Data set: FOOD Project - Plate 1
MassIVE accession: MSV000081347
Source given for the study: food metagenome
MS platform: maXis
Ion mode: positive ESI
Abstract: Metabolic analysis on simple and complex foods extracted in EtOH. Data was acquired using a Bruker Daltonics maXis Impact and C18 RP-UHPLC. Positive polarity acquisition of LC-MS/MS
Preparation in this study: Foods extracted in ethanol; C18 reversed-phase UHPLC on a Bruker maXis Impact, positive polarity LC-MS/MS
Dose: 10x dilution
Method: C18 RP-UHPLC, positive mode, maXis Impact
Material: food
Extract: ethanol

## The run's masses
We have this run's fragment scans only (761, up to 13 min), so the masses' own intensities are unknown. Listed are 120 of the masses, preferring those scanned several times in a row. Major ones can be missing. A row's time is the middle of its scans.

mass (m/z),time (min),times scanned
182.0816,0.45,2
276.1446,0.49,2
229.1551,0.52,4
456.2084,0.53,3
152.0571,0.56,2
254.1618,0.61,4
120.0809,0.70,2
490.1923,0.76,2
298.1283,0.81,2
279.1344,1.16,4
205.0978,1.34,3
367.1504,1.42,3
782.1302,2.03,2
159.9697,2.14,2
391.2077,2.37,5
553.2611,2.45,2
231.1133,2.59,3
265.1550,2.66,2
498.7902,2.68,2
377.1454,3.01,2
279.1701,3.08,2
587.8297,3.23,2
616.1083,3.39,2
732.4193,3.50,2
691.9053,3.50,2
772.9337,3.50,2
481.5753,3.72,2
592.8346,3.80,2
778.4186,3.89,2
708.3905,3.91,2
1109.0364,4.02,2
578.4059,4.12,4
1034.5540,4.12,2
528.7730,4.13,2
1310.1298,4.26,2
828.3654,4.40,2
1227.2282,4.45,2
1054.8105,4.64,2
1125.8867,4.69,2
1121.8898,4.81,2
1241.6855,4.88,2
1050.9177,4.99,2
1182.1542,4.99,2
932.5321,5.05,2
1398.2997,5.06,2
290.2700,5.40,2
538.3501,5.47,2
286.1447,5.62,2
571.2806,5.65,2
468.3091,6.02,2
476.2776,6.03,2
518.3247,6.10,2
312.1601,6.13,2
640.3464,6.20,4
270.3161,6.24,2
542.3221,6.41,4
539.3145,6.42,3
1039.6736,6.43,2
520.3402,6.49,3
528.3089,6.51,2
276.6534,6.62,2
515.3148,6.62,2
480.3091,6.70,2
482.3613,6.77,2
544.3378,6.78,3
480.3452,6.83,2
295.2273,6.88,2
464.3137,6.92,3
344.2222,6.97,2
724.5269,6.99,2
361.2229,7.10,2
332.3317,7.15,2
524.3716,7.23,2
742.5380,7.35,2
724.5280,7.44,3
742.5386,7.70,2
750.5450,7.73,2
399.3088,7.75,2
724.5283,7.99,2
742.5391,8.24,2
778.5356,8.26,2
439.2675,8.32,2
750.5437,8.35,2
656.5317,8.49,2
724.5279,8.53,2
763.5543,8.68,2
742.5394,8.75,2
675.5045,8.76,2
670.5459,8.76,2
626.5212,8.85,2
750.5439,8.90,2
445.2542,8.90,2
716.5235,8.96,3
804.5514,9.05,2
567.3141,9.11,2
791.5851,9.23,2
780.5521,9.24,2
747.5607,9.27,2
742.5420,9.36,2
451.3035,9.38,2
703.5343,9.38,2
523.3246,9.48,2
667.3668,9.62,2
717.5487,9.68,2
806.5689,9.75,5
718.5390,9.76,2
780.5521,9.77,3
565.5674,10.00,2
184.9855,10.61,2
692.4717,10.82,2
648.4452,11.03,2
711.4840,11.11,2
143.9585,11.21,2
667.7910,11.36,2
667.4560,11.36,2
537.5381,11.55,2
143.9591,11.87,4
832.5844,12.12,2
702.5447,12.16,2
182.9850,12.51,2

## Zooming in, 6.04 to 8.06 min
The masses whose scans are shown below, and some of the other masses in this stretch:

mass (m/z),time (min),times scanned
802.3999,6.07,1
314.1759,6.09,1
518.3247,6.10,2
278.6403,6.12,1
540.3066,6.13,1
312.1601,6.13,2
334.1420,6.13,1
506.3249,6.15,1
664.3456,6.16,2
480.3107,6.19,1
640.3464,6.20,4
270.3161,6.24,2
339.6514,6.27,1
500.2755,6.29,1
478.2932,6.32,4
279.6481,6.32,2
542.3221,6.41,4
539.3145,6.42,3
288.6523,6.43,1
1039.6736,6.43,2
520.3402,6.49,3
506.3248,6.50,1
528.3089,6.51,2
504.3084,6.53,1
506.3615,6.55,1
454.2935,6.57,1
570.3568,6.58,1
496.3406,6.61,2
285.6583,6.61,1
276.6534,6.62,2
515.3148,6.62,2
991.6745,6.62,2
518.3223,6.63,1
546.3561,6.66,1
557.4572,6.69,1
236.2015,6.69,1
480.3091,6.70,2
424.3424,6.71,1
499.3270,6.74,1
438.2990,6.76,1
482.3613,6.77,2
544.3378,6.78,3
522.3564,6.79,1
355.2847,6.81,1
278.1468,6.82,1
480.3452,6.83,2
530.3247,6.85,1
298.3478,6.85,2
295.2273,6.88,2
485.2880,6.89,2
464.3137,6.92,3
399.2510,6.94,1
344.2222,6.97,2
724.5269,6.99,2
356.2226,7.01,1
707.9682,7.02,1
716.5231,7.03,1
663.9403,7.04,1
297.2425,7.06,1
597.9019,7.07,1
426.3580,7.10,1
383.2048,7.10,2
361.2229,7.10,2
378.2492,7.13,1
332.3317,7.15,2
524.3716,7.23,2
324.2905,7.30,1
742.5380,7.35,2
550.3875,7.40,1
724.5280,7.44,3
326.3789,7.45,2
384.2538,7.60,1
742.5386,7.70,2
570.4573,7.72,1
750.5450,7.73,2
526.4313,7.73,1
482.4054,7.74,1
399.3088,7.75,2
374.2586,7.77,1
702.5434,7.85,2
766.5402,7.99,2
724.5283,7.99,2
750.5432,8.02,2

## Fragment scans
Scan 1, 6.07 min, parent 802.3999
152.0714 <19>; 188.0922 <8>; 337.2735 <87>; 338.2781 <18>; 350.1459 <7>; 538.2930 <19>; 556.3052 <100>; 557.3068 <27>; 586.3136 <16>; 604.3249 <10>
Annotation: Fragments with one fitting formula: 152.0714 C8H10NO2+.

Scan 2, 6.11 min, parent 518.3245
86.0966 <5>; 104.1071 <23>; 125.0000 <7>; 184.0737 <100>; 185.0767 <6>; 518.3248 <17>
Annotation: LPC 18:3, C26H48NO7P, [M+H]+; lysophosphatidylcholine by its class-specific fragments.
Peaks: 518.3248 C26H49NO7P+ precursor; 184.0737 C5H15NO4P+; 125.0000 C2H6O4P+; 104.1071 C5H14NO+; 86.0966 C5H12N+

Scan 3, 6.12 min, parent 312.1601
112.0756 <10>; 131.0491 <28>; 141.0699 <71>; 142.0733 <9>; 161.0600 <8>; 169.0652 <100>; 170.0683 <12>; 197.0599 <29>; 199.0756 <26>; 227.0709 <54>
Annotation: Likely Piperettine, O=C(C=CC=CC=Cc1ccc2c(c1)OCO2)N1CCCCC1 (C19H21NO3, [M+H]+). (p = 0.71). Class: Benzodioxoles.
Peaks: 227.0709 C14H11O3+ loss of C5H11N; 199.0756 C13H11O2+; 197.0599 C13H9O2+; 169.0652 C12H9O+; 161.0600 C10H9O2+; 141.0699 C11H9+; 131.0491 C9H7O+; 112.0756 C6H10NO+
Structure candidates for C19H21NO3 [M+H]+, most likely first: Piperettine, O=C(C=CC=CC=Cc1ccc2c(c1)OCO2)N1CCCCC1, p=0.71; none of these, p=0.29

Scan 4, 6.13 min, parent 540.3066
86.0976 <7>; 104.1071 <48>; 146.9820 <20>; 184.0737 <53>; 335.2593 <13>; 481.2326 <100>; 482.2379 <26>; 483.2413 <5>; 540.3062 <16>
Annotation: Elutes with scan 2, and the two masses fit one molecule, C26H48NO7P, as [M+H]+ there and [M+Na]+ here. That would make the ion C26H48NNaO7P+.
Peaks: 540.3062 C26H48NNaO7P+ precursor; 481.2326 C23H39NaO7P+ loss of C3H9N; 335.2593 C21H35O3+; 146.9820 C2H5NaO4P+; 104.1071 C5H14NO+

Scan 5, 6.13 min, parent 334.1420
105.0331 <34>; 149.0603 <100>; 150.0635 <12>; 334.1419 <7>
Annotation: Elutes with scan 3, and the two masses fit one molecule, C19H21NO3, as [M+H]+ there and [M+Na]+ here. Tentatively Piperettine, O=C(C=CC=CC=Cc1ccc2c(c1)OCO2)N1CCCCC1 (C19H21NO3, [M+Na]+). (p = 0.62). Class: Benzodioxoles. Another ion of the same compound would help confirm this.
Peaks: 334.1419 C19H21NNaO3+ precursor; 149.0603 C9H9O2+; 105.0331 C7H5O+

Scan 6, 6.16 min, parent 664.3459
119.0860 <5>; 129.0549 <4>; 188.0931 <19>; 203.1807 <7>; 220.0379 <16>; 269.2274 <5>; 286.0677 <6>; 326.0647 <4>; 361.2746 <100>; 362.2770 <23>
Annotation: C31H55NO12P+; most likely C31H54NO12P as [M+H]+. No structure assigned. (p = 0.87).
Peaks: 361.2746 C23H37O3+; 326.0647 C10H17NO9P+; 269.2274 C20H29+; 220.0379 C7H11NO5P+; 203.1807 C15H23+; 129.0549 C6H9O3+; 119.0860 C9H11+
Structure candidates for C31H54NO12P [M+H]+, most likely first: CCCCCC=CCC=CCC=CCC=CCCCC(=O)OC(CO)COP(=O)(O)OCCNCC1(O)OCC(O)C(O)C1O (in silico), p=0.15; CCCCCC=CCC=CCC=CCC=CCCCC(=O)OCC(O)COP(=O)(O)OCCNCC1(O)OCC(O)C(O)C1O (in silico), p=0.06; none of these, p=0.79

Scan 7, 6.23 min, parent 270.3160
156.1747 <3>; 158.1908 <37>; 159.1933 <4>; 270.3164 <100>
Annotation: Likely Dimethyldioctylammonium, CCCCCCCC[N+](C)(C)CCCCCCCC (C18H40N, [M]+). (p = 0.83). Class: Organonitrogen compounds.
Peaks: 270.3164 C18H40N+ precursor; 158.1908 C10H24N+; 156.1747 C10H22N+
Structure candidates for C18H40N [M]+, most likely first: Dimethyldioctylammonium, CCCCCCCC[N+](C)(C)CCCCCCCC, p=0.83; none of these, p=0.17

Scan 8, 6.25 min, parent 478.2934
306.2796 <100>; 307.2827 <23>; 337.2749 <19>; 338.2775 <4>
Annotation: [M+H]+ of C23H44NO7P; a weak lead is GP-NAE 18:2, CCCCCC=CCC=CCCCCCCCC(=O)NCCOP(=O)(O)OCC(O)CO or something close to it. (p = 0.56). Class: Glycerophospholipids.
Peaks: 337.2749 C21H37O3+; 306.2796 C20H36NO+

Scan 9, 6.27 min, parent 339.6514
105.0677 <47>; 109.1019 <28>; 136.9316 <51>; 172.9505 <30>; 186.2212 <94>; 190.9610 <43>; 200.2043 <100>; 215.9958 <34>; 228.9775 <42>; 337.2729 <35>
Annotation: Fragments with one fitting formula: 109.1019 C8H13+.

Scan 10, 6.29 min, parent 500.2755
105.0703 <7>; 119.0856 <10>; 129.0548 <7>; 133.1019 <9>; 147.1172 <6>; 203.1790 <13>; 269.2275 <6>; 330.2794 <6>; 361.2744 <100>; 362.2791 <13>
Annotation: Elutes with scan 8, and together they fit one molecule, C23H44NO7P, as [M+H]+ there and [M+Na]+ here. Tentatively the lipid LPE 18:2 (C23H44NO7P, [M+Na]+). The call may need more than this one scan. (p = 0.58).
Peaks: 330.2794 C22H36NO+; 269.2275 C20H29+; 203.1790 C15H23+; 147.1172 C11H15+; 133.1019 C10H13+; 129.0548 C6H9O3+; 119.0856 C9H11+; 105.0703 C8H9+

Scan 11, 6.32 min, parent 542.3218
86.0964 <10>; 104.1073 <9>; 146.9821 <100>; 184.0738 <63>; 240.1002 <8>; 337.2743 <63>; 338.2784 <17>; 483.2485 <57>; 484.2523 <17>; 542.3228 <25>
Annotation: C26H50NNaO7P+; most likely C26H50NO7P as [M+Na]+. No structure assigned. (p = 0.98). Class: Glycerophospholipids.
Peaks: 483.2485 C23H41NaO7P+ loss of C3H9N; 337.2743 C21H37O3+; 146.9821 C2H5NaO4P+; 104.1073 C5H14NO+; 86.0964 C5H12N+

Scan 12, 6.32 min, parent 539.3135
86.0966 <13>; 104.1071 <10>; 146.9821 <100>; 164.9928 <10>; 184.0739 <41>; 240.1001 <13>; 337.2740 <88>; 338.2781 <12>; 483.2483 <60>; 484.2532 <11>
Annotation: Fragments with one fitting formula: 104.1071 C5H14NO+, 86.0966 C5H12N+.

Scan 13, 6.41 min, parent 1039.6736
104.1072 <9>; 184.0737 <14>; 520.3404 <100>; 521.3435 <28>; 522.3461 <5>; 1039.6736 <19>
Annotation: Comes out with scan 11, and the two masses fit one molecule, C26H50NO7P, as [M+Na]+ there and [2M+H]+ here. That would make the ion C52H101N2O14P2+.

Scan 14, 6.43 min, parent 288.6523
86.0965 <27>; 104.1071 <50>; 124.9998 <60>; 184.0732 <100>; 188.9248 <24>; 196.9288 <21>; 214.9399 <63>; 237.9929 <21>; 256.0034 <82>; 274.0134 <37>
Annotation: Fragments with one fitting formula: 86.0965 C5H12N+.

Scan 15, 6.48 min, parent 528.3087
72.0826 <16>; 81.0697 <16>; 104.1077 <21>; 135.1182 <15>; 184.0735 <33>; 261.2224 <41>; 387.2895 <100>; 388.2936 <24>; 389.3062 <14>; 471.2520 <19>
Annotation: Best ion formula, uncertain: C25H48NNaO7P+. (p = 0.86). Class: Glycerophospholipids. Another ion of the same compound would help confirm this.
Peaks: 261.2224 C18H29O+; 104.1077 C5H14NO+; 81.0697 C6H9+

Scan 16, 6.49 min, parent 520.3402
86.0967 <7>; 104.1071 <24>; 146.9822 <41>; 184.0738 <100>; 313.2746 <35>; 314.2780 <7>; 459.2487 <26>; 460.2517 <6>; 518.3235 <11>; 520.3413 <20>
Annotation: Tentatively the lipid LPC 18:2 (C26H50NO7P, [M+H]+). (p = 0.54).
Peaks: 520.3413 C26H51NO7P+ precursor; 313.2746 C19H37O3+; 184.0738 C5H15NO4P+; 104.1071 C5H14NO+; 86.0967 C5H12N+

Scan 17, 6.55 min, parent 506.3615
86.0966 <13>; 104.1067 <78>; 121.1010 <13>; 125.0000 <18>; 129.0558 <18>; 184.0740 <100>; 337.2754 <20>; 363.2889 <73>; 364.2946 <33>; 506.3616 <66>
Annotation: Tentatively the lipid LPC O-18:2 (C26H52NO6P, [M+H]+). (p = 0.65).
Peaks: 506.3616 C26H53NO6P+ precursor; 363.2889 C23H39O3+; 337.2754 C21H37O3+; 184.0740 C5H15NO4P+; 129.0558 C6H9O3+; 125.0000 C2H6O4P+; 121.1010 C9H13+; 104.1067 C5H14NO+; 86.0966 C5H12N+

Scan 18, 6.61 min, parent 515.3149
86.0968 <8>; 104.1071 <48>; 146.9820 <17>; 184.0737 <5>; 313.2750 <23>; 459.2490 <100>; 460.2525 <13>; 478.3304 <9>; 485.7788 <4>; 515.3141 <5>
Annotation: Fragments with one fitting formula: 104.1071 C5H14NO+, 86.0968 C5H12N+. Possible markers: 104.1071 (choline).

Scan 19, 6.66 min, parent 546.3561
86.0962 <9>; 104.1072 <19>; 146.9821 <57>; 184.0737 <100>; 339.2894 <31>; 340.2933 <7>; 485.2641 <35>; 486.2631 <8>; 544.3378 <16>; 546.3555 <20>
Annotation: C28H53NO7P+; most likely C28H52NO7P as [M+H]+. No structure assigned. (p = 0.84). Class: Glycerophospholipids.
Peaks: 546.3555 C28H53NO7P+ precursor; 339.2894 C21H39O3+; 184.0737 C5H15NO4P+; 104.1072 C5H14NO+; 86.0962 C5H12N+

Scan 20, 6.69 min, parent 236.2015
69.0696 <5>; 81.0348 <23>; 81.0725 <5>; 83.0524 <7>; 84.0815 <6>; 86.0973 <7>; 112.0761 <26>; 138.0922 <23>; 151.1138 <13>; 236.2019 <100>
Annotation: Fragments with one fitting formula: 138.0922 C8H12NO+, 112.0761 C6H10NO+, 84.0815 C5H10N+, 69.0696 C5H9+. Possible markers: 84.0815 (lysine or pipecolate immonium).

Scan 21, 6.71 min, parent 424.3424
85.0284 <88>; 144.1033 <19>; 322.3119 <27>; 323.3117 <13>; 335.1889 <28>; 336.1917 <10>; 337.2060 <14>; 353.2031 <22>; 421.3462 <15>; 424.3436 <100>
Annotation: The ion is C25H46NO4+.

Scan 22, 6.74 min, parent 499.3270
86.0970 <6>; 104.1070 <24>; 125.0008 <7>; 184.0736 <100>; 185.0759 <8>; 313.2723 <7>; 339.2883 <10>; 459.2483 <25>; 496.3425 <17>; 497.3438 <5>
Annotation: Fragments with one fitting formula: 104.1070 C5H14NO+, 86.0970 C5H12N+. Possible markers: 104.1070 (choline).

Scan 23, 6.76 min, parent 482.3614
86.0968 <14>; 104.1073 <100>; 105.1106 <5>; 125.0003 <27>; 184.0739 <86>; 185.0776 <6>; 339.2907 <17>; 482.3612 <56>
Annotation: Probably LPC O-16:0, C24H52NO6P, as [M+H]+. (p = 0.75).
Peaks: 482.3612 C24H53NO6P+ precursor; 339.2907 C21H39O3+; 184.0739 C5H15NO4P+; 125.0003 C2H6O4P+; 104.1073 C5H14NO+; 86.0968 C5H12N+

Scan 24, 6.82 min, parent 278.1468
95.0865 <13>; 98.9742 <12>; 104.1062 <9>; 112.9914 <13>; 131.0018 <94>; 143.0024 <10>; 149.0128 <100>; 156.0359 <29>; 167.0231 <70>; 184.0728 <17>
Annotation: Unassigned.

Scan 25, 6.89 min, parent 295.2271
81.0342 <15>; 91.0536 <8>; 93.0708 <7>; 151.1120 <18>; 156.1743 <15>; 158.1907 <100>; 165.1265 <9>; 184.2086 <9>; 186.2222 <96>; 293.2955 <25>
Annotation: The ion is C18H31O3+. This scan alone may not settle the call. Much of the strong signal is not assigned to this ion.

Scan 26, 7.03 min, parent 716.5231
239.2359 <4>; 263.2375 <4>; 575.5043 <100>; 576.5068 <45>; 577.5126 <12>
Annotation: Fragments are those of a phosphatidylethanolamine. Mass fits PE 34:2, C39H74NO8P, as [M+H]+.
Peaks: 575.5043 C37H67O4+; 263.2375 C18H31O+

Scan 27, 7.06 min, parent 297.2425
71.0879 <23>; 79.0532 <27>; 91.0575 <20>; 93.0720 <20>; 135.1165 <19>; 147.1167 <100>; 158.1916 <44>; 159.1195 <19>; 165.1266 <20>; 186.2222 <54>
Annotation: The ion is C18H33O3+. Much of the strong signal is not assigned to this ion.

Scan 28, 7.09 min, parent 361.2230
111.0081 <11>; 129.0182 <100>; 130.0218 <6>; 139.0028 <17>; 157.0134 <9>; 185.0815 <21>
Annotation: Level 2: Tributyl citrate | C18H32O7 | [M+H]+ | CCCCOC(=O)CC(O)(CC(=O)OCCCC)C(=O)OCCCC. Belongs to Organic acids and derivatives / Carboxylic acids and derivatives.
Peaks: 185.0815 C9H13O4+; 157.0134 C6H5O5+; 129.0182 C5H5O4+; 111.0081 C5H3O3+

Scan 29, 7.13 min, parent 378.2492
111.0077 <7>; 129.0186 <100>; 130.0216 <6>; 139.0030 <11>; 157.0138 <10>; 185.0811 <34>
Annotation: Elutes with scan 28, and together they fit one molecule, C18H32O7, as [M+H]+ there and [M+NH4]+ here. Tentatively Tributyl citrate, CCCCOC(=O)CC(O)(CC(=O)OCCCC)C(=O)OCCCC (C18H32O7, [M+NH4]+). (p = 0.57). Class: Carboxylic acids and derivatives.
Peaks: 185.0811 C9H13O4+; 157.0138 C6H5O5+; 129.0186 C5H5O4+; 111.0077 C5H3O3+
Structure candidates for C18H32O7 [M+NH4]+, most likely first: Tributyl citrate, CCCCOC(=O)CC(O)(CC(=O)OCCCC)C(=O)OCCCC, p=0.57; dibutyl 2-(1-butylperoxyethenyl)-2-hydroxybutanedioate, C=C(OOCCCC)C(O)(CC(=O)OCCCC)C(=O)OCCCC, p=0.13; tris(2-methylpropyl) 2-hydroxypropane-1,2,3-tricarboxylate, CC(C)COC(=O)CC(O)(CC(=O)OCC(C)C)C(=O)OCC(C)C, p=0.09; CCCCOC(=O)CC(O)(CC(=O)OCC(C)C)C(=O)OCC(C)C, p=0.04; none of these, p=0.17

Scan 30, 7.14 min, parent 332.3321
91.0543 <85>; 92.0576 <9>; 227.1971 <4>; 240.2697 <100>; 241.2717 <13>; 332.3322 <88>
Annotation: Benzyl-dimethyl-tetradecylammonium, CCCCCCCCCCCCCC[N+](C)(C)Cc1ccccc1 or a close isomer (C23H42N, [M]+). (p = 0.96). Class: Benzene and substituted derivatives.
Peaks: 332.3322 C23H42N+ precursor; 240.2697 C16H34N+ loss of C7H8; 91.0543 C7H7+

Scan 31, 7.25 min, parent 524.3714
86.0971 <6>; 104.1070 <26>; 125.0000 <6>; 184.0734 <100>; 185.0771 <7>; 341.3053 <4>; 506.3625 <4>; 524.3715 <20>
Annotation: Level 3: LPC 18:0 | C26H54NO7P | [M+H]+.
Peaks: 524.3715 C26H55NO7P+ precursor; 506.3625 C26H53NO6P+ loss of H2O; 341.3053 C21H41O3+; 184.0734 C5H15NO4P+; 125.0000 C2H6O4P+; 104.1070 C5H14NO+; 86.0971 C5H12N+

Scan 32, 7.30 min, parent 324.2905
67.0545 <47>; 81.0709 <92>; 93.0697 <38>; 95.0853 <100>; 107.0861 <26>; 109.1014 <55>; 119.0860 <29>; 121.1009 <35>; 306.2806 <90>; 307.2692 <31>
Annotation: C20H38NO2+; most likely C20H37NO2 as [M+H]+. No structure assigned. (p = 0.98).
Peaks: 306.2806 C20H36NO+ loss of H2O; 121.1009 C9H13+; 119.0860 C9H11+; 109.1014 C8H13+; 107.0861 C8H11+; 95.0853 C7H11+; 93.0697 C7H9+; 81.0709 C6H9+; 67.0545 C5H7+

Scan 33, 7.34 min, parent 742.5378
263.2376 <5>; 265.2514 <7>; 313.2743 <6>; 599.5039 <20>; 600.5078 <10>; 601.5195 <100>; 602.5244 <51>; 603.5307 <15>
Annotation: PE 36:3, C41H76NO8P, [M+H]+; phosphatidylethanolamine by its class-specific fragments.
Peaks: 601.5195 C39H69O4+; 599.5039 C39H67O4+; 313.2743 C19H37O3+; 263.2376 C18H31O+

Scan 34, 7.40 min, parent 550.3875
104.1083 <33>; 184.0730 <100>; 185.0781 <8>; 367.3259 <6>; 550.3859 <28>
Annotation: Probably LPC 20:1, C28H56NO7P, as [M+H]+. This scan alone may not settle the call. (p = 0.87).
Peaks: 550.3859 C28H57NO7P+ precursor; 184.0730 C5H15NO4P+

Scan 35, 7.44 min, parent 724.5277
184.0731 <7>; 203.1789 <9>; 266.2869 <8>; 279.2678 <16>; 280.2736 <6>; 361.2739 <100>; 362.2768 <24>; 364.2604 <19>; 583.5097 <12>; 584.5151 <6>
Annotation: The ion is C41H75NO7P+. (p = 1.00). Class: Glycerophospholipids.
Peaks: 584.5151 C35H71NO3P+; 583.5097 C39H67O3+; 364.2604 C18H39NO4P+; 361.2739 C23H37O3+; 279.2678 C19H35O+; 203.1789 C15H23+; 184.0731 C5H15NO4P+

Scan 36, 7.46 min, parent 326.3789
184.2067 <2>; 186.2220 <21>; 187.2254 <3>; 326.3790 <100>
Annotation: Didecyl-dimethylammonium, CCCCCCCCCC[N+](C)(C)CCCCCCCCCC or a close isomer (C22H48N, [M]+). (p = 0.96). Class: Organonitrogen compounds.
Peaks: 326.3790 C22H48N+ precursor; 186.2220 C12H28N+; 184.2067 C12H26N+

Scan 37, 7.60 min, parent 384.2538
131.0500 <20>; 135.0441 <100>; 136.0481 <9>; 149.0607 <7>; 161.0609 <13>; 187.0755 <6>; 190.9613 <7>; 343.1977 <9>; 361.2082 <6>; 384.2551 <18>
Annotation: Not annotated.

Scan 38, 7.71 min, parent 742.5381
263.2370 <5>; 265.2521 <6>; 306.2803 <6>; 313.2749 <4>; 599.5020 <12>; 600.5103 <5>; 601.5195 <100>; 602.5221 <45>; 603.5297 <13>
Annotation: phosphatidylethanolamine; PE 36:3; C41H76NO8P; [M+H]+.
Peaks: 601.5195 C39H69O4+; 600.5103 C35H71NO4P+; 599.5020 C39H67O4+; 313.2749 C19H37O3+; 306.2803 C20H36NO+; 265.2521 C18H33O+; 263.2370 C18H31O+

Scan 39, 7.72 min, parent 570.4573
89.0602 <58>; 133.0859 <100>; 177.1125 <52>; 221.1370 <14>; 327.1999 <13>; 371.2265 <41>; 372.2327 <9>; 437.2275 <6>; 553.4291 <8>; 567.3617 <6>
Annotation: C29H64NO9+; most likely C29H60O9 as [M+NH4]+. No structure assigned. (p = 0.93). Class: Organooxygen compounds.
Peaks: 177.1125 C8H17O4+; 133.0859 C6H13O3+; 89.0602 C4H9O2+
Structure candidates for C29H60O9 [M+NH4]+, most likely first: CCCCCCCCCCCC(C)OCCOCCOCCOCCOCCOCCOCCOCCO, p=0.26; CCCCCCCCCCCCCOCCOCCOCCOCCOCCOCCOCCOCCO, p=0.14; CCCCCCCCCCC(CC)OCCOCCOCCOCCOCCOCCOCCOCCO (in silico), p=0.04; CCCCCCC(CCCCCC)OCCOCCOCCOCCOCCOCCOCCOCCO (in silico), p=0.03; none of these, p=0.53

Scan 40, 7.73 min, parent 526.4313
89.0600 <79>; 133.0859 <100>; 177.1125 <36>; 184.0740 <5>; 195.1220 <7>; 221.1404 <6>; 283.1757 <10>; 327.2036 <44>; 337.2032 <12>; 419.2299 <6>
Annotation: C27H60NO8+; most likely C27H56O8 as [M+NH4]+. No structure assigned. (p = 0.97). Class: Organooxygen compounds.
Peaks: 283.1757 C12H27O7+
Structure candidates for C27H56O8 [M+NH4]+, most likely first: CCCCCCCCCCCCCOCCOCCOCCOCCOCCOCCOCCO, p=0.19; CCCCCCCCCCCC(C)OCCOCCOCCOCCOCCOCCOCCO (in silico), p=0.10; none of these, p=0.71

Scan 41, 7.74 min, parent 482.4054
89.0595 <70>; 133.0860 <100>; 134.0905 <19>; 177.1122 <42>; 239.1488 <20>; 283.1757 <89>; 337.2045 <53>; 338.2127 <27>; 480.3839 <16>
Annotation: C25H56NO7+; most likely C25H52O7 as [M+NH4]+. No structure assigned. (p = 0.95). Class: Organooxygen compounds.
Peaks: 283.1757 C12H27O7+; 239.1488 C10H23O6+
Structure candidates for C25H52O7 [M+NH4]+, most likely first: CCCCCCCCCCCCCOCCOCCOCCOCCOCCOCCO, p=0.50; none of these, p=0.50

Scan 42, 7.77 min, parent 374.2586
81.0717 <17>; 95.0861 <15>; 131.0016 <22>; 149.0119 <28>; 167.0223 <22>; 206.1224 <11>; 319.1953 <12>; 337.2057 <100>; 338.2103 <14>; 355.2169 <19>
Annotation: Fragments with one fitting formula: 95.0861 C7H11+.

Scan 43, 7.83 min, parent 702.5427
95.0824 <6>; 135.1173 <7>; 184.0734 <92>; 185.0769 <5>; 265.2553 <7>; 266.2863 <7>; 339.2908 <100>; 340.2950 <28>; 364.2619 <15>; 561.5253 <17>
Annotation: The ion is C39H77NO7P+. (p = 1.00). Class: Glycerophospholipids.
Peaks: 561.5253 C37H69O3+; 364.2619 C18H39NO4P+; 339.2908 C21H39O3+; 184.0734 C5H15NO4P+; 135.1173 C10H15+

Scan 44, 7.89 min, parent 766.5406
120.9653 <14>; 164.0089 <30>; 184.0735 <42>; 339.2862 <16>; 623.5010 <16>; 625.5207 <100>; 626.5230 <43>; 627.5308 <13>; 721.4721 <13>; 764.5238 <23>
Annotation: The ion is C43H77NO8P+.

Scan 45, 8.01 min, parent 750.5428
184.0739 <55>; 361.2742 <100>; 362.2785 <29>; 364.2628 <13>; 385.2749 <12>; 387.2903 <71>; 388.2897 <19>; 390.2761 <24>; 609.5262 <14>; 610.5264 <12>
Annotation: The ion is C43H77NO7P+. (p = 0.99). Class: Glycerophospholipids.
Peaks: 609.5262 C41H69O3+; 390.2761 C20H41NO4P+; 387.2903 C25H39O3+; 385.2749 C25H37O3+; 361.2742 C23H37O3+; 184.0739 C5H15NO4P+

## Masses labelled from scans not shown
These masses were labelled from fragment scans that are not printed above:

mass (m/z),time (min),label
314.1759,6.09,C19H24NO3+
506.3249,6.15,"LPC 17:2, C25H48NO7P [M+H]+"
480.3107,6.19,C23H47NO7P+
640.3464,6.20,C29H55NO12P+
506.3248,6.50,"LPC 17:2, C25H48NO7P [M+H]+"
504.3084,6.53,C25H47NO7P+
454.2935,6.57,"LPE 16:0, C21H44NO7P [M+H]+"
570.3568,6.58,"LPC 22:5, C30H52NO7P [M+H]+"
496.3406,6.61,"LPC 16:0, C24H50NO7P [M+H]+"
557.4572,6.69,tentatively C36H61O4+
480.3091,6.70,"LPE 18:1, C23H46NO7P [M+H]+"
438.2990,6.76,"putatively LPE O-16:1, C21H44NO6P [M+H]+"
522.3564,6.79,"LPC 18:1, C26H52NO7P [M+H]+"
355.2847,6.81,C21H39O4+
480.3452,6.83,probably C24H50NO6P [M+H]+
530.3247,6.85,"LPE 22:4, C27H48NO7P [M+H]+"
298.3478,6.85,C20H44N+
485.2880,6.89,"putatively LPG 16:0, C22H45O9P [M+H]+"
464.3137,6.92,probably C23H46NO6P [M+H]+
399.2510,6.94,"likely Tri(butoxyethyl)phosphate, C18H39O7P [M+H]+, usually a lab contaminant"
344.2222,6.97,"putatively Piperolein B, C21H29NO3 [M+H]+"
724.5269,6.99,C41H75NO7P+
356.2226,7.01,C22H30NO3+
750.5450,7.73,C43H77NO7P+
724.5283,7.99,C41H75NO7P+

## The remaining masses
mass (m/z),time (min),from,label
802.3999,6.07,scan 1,unknown
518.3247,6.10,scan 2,"LPC 18:3, C26H48NO7P [M+H]+"
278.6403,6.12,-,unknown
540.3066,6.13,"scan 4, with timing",probably [M+Na]+ of the molecule that gives 518.3247 (LPC 18:3)
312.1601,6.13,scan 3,"likely Piperettine, C19H21NO3 [M+H]+"
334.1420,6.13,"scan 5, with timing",probably [M+Na]+ of the molecule that gives 312.1601 (likely Piperettine)
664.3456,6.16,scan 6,probably C31H54NO12P [M+H]+
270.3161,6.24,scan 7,"likely Dimethyldioctylammonium, C18H40N [M]+, usually a lab contaminant"
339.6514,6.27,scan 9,unknown
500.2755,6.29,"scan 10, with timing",probably [M+Na]+ of the molecule that gives 478.2932 (tentatively GP-NAE 18:2 or an isomer)
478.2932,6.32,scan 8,"tentatively GP-NAE 18:2 or an isomer, C23H44NO7P [M+H]+"
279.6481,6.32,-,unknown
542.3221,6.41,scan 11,probably C26H50NO7P [M+Na]+
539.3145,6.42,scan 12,unknown
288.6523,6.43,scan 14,unknown
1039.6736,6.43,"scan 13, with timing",probably [2M+H]+ of the molecule that gives 520.3402 (tentatively LPC 18:2)
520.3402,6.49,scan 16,"tentatively LPC 18:2, C26H50NO7P [M+H]+"
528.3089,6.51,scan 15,tentatively C25H48NNaO7P+
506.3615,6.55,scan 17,"tentatively LPC O-18:2, C26H52NO6P [M+H]+"
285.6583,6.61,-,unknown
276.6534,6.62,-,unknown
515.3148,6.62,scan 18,unknown
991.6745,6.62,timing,probably [2M+H]+ of the molecule that gives 496.3406 (LPC 16:0)
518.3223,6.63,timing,probably [M+Na]+ of the molecule that gives 496.3406 (LPC 16:0)
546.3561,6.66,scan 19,probably C28H52NO7P [M+H]+
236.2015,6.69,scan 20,unknown
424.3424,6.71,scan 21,probably C25H46NO4+
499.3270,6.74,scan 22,unknown
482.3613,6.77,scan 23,"likely LPC O-16:0, C24H52NO6P [M+H]+"
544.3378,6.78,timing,probably [M+Na]+ of the molecule that gives 522.3564 (LPC 18:1)
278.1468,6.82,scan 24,unknown
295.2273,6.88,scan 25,probably C18H31O3+ (the spectrum may be mixed)
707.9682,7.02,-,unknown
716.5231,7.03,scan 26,"PE 34:2, C39H74NO8P [M+H]+"
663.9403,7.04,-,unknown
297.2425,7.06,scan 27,probably C18H33O3+ (the spectrum may be mixed)
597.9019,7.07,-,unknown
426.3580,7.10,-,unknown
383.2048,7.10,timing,"probably [M+Na]+ of the molecule that gives 361.2229 (putatively Tributyl citrate), usually a lab contaminant"
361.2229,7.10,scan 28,"putatively Tributyl citrate, C18H32O7 [M+H]+, usually a lab contaminant"
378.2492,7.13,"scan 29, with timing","probably [M+NH4]+ of the molecule that gives 361.2229 (putatively Tributyl citrate), usually a lab contaminant"
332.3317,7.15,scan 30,"Benzyl-dimethyl-tetradecylammonium or an isomer, C23H42N [M]+, usually a lab contaminant"
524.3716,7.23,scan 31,"LPC 18:0, C26H54NO7P [M+H]+"
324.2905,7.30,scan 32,probably C20H37NO2 [M+H]+
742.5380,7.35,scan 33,"PE 36:3, C41H76NO8P [M+H]+"
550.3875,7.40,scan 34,"likely LPC 20:1, C28H56NO7P [M+H]+"
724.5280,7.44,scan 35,C41H75NO7P+
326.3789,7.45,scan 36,"Didecyl-dimethylammonium or an isomer, C22H48N [M]+, usually a lab contaminant"
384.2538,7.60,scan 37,unknown
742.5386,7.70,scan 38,"PE 36:3, C41H76NO8P [M+H]+"
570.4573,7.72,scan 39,probably C29H60O9 [M+NH4]+
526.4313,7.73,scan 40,probably C27H56O8 [M+NH4]+
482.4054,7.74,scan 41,probably C25H52O7 [M+NH4]+
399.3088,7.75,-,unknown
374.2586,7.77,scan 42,unknown
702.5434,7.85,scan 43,C39H77NO7P+
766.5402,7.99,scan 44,probably C43H77NO8P+
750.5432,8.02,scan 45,C43H77NO7P+

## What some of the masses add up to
- At 6.10 min, 2 masses probably come from one molecule, LPC 18:3 (C26H48NO7P): 518.3247 [M+H]+ and 540.3066 [M+Na]+.
- At 6.13 min, 2 masses probably come from one molecule, likely Piperettine (C19H21NO3): 312.1601 [M+H]+ and 334.1420 [M+Na]+.
- At 6.32 min, 2 masses probably come from one molecule, tentatively GP-NAE 18:2 or an isomer (C23H44NO7P): 478.2932 [M+H]+ and 500.2755 [M+Na]+.
- At 6.49 min, 2 masses probably come from one molecule, tentatively LPC 18:2 (C26H50NO7P): 520.3402 [M+H]+ and 1039.6736 [2M+H]+.
- At 6.61 min, 3 masses probably come from one molecule, LPC 16:0 (C24H50NO7P): 496.3406 [M+H]+, 518.3223 [M+Na]+ and 991.6745 [2M+H]+.
- At 6.79 min, 2 masses probably come from one molecule, LPC 18:1 (C26H52NO7P): 522.3564 [M+H]+ and 544.3378 [M+Na]+.
- At 7.10 min, 3 masses probably come from one molecule, putatively Tributyl citrate (C18H32O7), usually a lab contaminant: 361.2229 [M+H]+, 383.2048 [M+Na]+ and 378.2492 [M+NH4]+.